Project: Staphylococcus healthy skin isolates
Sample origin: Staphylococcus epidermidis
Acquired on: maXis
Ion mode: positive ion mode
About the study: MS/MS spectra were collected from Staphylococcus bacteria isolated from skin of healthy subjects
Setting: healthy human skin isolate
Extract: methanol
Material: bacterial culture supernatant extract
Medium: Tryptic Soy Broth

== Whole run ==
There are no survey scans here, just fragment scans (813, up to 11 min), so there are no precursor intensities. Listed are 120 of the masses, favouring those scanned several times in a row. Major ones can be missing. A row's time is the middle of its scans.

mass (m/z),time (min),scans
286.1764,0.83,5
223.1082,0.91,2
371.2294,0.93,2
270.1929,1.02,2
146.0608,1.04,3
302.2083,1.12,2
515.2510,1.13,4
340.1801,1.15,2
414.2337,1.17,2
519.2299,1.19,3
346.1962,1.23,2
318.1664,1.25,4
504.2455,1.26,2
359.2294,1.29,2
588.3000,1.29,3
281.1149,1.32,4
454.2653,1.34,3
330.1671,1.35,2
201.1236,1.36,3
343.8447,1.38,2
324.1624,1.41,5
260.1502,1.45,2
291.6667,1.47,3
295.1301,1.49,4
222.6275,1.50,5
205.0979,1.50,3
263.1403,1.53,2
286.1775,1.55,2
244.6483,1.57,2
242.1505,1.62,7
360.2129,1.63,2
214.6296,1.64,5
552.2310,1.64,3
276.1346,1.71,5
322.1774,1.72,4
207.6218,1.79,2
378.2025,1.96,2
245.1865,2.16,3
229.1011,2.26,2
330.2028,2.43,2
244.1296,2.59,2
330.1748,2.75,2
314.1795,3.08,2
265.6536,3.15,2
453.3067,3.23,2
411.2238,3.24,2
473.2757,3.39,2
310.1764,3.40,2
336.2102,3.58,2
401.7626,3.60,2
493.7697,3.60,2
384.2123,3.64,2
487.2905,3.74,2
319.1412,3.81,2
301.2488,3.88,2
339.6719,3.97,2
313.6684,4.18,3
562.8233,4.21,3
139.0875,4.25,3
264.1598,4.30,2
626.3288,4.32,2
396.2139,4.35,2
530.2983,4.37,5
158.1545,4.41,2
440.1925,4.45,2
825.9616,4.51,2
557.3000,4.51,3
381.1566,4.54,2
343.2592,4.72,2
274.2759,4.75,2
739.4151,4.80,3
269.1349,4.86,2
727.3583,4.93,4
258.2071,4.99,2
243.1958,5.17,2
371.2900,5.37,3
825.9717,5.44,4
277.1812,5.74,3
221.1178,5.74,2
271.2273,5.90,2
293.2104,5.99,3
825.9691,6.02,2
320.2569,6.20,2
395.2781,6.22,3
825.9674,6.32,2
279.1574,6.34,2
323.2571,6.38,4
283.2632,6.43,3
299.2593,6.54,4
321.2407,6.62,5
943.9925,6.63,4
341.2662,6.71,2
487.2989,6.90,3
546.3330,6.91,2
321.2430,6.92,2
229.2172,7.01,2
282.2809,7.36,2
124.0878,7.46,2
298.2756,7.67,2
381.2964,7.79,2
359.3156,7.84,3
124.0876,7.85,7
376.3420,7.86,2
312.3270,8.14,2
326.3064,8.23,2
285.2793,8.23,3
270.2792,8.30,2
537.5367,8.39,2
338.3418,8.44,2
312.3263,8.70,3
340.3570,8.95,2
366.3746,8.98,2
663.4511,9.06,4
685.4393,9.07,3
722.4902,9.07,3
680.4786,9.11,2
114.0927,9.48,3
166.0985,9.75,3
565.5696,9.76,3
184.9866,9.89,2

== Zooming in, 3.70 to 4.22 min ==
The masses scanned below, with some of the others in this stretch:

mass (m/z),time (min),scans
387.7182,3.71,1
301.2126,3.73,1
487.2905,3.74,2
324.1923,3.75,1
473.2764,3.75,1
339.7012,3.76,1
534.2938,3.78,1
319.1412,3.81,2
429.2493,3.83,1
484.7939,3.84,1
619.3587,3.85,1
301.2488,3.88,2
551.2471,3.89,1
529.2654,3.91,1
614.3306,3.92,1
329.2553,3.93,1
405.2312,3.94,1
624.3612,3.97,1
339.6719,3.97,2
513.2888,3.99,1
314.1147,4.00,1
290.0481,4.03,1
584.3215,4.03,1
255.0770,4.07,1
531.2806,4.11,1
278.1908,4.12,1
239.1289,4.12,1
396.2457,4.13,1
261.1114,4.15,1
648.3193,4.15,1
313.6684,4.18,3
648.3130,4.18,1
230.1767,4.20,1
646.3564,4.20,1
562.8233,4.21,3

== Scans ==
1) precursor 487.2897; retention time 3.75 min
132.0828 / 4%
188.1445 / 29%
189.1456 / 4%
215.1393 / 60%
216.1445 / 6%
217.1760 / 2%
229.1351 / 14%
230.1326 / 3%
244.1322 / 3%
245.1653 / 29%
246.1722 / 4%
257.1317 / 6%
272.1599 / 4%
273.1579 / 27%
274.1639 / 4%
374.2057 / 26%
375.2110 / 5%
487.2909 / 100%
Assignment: C26H39N4O5+; most likely C26H38N4O5 as [M+H]+. No structure assigned. (p = 0.76).
Peaks: 188.1445 C13H18N+; 215.1393 C10H19N2O3+; 229.1351 C14H17N2O+; 244.1322 C15H18NO2+; 245.1653 C15H21N2O+; 257.1317 C20H17+; 272.1599 C12H22N3O4+; 374.2057 C20H28N3O4+; 487.2909 precursor

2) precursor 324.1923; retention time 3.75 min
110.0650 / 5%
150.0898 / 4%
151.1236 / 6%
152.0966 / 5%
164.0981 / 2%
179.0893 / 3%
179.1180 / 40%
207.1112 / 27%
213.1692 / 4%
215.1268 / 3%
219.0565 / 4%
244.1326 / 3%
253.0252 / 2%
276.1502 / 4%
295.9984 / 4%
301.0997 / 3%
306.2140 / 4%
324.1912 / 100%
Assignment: Composition C16H26N3O4+; not identified further. (p = 0.99).
Peaks: 150.0898 C9H12NO+; 151.1236 C9H15N2+; 179.1180 C10H15N2O+; 207.1112 C11H15N2O2+; 215.1268 C11H19O4+; 244.1326 C15H18NO2+; 324.1912 precursor

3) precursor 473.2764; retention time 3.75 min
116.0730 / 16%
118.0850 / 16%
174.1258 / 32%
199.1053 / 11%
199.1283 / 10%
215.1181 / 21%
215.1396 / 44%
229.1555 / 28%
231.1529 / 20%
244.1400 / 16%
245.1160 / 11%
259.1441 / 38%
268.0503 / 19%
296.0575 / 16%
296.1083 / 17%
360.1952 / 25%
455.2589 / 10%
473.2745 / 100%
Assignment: Ion formula probably C25H37N4O5+. This scan alone may not settle the call. (p = 0.75).
Peaks: 118.0850 C5H12NO2+; 174.1258 C12H16N+; 215.1181 C13H15N2O+; 215.1396 C10H19N2O3+; 229.1555 C11H21N2O3+; 245.1160 C15H17O3+; 259.1441 C15H19N2O2+; 473.2745 precursor

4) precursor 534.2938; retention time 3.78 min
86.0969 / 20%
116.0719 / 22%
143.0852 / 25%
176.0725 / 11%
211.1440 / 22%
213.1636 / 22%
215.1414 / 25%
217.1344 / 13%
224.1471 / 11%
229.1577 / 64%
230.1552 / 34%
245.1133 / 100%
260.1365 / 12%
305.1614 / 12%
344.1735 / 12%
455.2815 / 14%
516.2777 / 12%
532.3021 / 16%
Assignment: By mass alone: 116.0719 C5H10NO2+, 86.0969 C5H12N+. Possible markers: 86.0969 (leucine or isoleucine immonium).

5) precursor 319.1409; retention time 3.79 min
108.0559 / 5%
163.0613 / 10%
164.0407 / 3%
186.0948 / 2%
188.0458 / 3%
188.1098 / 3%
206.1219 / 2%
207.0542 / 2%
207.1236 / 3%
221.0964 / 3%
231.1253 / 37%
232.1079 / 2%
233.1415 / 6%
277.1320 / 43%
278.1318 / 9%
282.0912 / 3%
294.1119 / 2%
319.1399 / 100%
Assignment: Losses from the precursor: C2H2O to 277.1320, C3H2O3 to 233.1415.

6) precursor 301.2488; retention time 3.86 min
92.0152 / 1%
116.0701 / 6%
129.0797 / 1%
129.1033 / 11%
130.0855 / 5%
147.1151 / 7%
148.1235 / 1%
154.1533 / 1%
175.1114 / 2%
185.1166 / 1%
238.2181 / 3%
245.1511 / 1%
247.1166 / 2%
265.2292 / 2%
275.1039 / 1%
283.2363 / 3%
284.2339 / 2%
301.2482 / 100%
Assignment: C16H33N2O3+; most likely C16H32N2O3 as [M+H]+. No structure assigned. (p = 0.83).
Peaks: 116.0701 C5H10NO2+; 129.1033 C6H13N2O+; 130.0855 C6H12NO2+; 147.1151 C11H15+; 185.1166 C10H17O3+; 238.2181 C15H28NO+; 265.2292 C16H29N2O+; 283.2363 C16H31N2O2+; 301.2482 precursor

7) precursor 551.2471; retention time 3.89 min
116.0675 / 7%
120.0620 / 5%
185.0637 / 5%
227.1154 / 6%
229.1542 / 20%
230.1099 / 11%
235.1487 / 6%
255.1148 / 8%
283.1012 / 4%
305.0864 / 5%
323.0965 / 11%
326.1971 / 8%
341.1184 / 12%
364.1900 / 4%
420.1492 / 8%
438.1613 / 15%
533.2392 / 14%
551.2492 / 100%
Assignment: Formula only (level 4): C28H29F3N8O, [M+H]+.
Peaks: 120.0620 C5H8F2N+; 326.1971 C18H24N5O+; 438.1613 C22H19F3N7+; 533.2392 C28H28F3N8+; 551.2492 precursor

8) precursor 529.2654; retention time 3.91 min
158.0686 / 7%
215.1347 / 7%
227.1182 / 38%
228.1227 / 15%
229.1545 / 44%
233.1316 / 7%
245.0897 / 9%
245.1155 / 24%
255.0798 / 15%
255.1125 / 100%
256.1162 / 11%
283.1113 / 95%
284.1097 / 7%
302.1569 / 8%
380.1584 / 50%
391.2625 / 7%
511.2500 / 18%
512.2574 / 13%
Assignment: Ion formula probably C27H37N4O7+. Another ion of the same compound would help confirm this. (p = 0.85).
Peaks: 227.1182 C14H15N2O+; 229.1545 C11H21N2O3+; 233.1316 C18H17+; 255.0798 C19H11O+; 255.1125 C15H15N2O2+; 283.1113 C21H15O+; 380.1584 C21H22N3O4+; 511.2500 C27H35N4O6+

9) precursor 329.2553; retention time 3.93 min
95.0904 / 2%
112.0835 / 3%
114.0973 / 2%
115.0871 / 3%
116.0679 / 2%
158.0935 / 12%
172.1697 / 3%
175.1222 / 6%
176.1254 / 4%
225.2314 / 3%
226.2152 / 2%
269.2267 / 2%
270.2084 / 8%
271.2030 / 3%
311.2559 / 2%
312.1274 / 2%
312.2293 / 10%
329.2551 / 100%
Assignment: C16H32N4O3, [M+H]+: C10:0 N-Acyl Arginine or an isomer (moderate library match). CCCCCCCCCC(=O)NC(CCCN=C(N)N)C(=O)O.
Peaks: 115.0871 C5H11N2O+; 172.1697 C10H22NO+; 175.1222 C11H15N2+; 225.2314 C14H29N2+; 226.2152 C14H28NO+; 270.2084 C15H28NO3+; 312.2293 C16H30N3O3+; 329.2551 precursor

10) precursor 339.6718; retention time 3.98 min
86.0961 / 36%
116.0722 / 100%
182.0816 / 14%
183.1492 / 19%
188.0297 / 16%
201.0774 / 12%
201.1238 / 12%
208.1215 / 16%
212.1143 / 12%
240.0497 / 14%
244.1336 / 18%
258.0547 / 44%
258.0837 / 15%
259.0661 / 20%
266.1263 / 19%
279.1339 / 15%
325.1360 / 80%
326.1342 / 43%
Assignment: By mass alone: 116.0722 C5H10NO2+, 86.0961 C5H12N+. Possible markers: 86.0961 (leucine or isoleucine immonium).

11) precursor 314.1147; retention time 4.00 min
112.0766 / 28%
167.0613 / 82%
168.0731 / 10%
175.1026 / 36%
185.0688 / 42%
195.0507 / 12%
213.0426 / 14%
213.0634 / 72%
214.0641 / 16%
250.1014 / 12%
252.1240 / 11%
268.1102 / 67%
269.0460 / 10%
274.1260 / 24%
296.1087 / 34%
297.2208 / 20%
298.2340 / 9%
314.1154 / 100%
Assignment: C16H16N3O4+; most likely C16H15N3O4 as [M+H]+. No structure assigned. This scan alone may not settle the call. (p = 0.73).
Peaks: 112.0766 C6H10NO+; 167.0613 C11H7N2+; 185.0688 C11H9N2O+; 213.0634 C12H9N2O2+; 268.1102 C15H14N3O2+; 314.1154 precursor

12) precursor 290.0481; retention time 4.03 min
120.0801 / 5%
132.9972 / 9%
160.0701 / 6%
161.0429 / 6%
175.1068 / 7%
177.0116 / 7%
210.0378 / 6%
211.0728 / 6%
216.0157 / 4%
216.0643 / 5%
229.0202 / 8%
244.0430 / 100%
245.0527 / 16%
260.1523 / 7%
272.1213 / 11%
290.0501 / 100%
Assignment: C14H12NO4S+; most likely C14H11NO4S as [M+H]+. No structure assigned. This scan alone may not settle the call. (p = 0.81).
Peaks: 161.0429 C10H9S+; 210.0378 C13H8NS+; 211.0728 C14H11O2+; 216.0643 C12H10NO3+; 244.0430 C13H10NO2S+; 290.0501 precursor

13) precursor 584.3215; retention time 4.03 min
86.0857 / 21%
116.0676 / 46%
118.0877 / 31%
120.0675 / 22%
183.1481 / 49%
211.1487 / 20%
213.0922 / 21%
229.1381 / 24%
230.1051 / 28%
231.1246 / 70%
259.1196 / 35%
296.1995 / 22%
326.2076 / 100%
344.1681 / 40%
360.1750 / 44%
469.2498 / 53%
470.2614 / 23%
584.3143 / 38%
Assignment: By mass alone: 118.0877 C5H12NO2+.

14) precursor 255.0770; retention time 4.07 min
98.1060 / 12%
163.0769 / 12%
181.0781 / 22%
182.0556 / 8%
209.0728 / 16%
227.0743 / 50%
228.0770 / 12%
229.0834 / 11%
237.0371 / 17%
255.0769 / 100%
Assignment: Composition C14H11N2O3+; not identified further. This scan alone may not settle the call.

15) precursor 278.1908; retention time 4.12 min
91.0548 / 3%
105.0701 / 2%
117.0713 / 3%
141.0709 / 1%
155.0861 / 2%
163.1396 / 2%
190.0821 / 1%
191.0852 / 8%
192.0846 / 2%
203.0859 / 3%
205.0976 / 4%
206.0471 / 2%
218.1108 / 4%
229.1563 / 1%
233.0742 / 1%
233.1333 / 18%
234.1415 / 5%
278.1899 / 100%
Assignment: Composition C20H24N+; not identified further. This scan alone may not settle the call. (p = 0.95).
Peaks: 91.0548 C7H7+; 105.0701 C8H9+; 117.0713 C9H9+; 141.0709 C11H9+; 155.0861 C12H11+; 191.0852 C15H11+; 233.1333 C18H17+; 278.1899 precursor

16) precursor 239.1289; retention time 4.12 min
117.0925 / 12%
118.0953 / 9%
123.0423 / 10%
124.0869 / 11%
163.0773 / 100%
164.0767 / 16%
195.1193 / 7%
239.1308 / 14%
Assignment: Composition C13H19O4+; not identified further. This scan alone may not settle the call. Some main peaks are unassigned, so the spectrum may be mixed.

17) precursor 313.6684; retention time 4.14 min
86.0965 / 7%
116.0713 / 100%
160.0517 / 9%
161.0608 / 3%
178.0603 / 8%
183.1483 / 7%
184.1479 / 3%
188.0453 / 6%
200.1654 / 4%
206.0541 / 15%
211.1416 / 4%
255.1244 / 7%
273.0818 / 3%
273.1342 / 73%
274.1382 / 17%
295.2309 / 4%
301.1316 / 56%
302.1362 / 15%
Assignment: By mass alone: 86.0965 C5H12N+.

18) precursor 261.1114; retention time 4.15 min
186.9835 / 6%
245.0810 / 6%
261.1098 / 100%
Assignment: Ion formula probably C15H17O4+. This scan alone may not settle the call. (p = 0.70).
Peaks: 245.0810 C14H13O4+; 261.1098 precursor
Structure candidates for C15H16O4 [M+H]+, most likely first: CC1(C)CC(=O)C(C(=O)C=Cc2ccco2)=C(O)C1, p=0.15; 4-[(3,5-dimethoxyphenyl)-hydroxymethyl]phenol, COc1cc(OC)cc(C(O)c2ccc(O)cc2)c1, p=0.03; not listed, p=0.82

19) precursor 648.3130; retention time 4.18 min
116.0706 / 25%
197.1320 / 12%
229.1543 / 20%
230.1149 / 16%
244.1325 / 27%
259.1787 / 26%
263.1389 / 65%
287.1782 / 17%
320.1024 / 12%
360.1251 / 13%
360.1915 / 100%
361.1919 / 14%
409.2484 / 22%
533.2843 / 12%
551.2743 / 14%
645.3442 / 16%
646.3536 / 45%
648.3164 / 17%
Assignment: Ion formula probably C31H43N7NaO7+. Another ion of the same compound would help confirm this. (p = 0.73).
Peaks: 116.0706 C5H10NO2+; 648.3164 precursor

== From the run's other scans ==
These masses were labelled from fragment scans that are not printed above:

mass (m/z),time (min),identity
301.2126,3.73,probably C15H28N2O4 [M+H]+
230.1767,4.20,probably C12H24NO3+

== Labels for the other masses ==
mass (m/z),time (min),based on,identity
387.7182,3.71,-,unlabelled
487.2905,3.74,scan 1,probably C26H38N4O5 [M+H]+
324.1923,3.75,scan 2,C16H26N3O4+
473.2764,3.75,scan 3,tentatively C25H37N4O5+
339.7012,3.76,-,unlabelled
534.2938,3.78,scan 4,unlabelled
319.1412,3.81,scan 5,unlabelled
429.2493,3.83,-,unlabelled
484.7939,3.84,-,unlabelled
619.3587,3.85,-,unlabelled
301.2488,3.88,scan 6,probably C16H32N2O3 [M+H]+
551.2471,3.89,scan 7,probably C28H29F3N8O [M+H]+
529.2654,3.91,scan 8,tentatively C27H37N4O7+
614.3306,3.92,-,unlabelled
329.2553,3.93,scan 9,"tentatively C10:0 N-Acyl Arginine or an isomer, C16H32N4O3 [M+H]+"
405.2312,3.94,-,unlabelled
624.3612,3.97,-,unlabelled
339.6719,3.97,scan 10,unlabelled
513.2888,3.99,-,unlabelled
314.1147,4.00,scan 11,probably C16H15N3O4 [M+H]+
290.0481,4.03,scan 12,probably C14H11NO4S [M+H]+
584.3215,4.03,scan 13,unlabelled
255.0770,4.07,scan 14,probably C14H11N2O3+
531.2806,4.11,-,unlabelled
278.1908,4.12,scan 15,probably C20H24N+
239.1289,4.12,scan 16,probably C13H19O4+ (the spectrum may be mixed)
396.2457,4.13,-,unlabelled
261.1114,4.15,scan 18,tentatively C15H17O4+
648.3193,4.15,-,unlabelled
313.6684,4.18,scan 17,unlabelled
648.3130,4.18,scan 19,tentatively C31H43N7NaO7+
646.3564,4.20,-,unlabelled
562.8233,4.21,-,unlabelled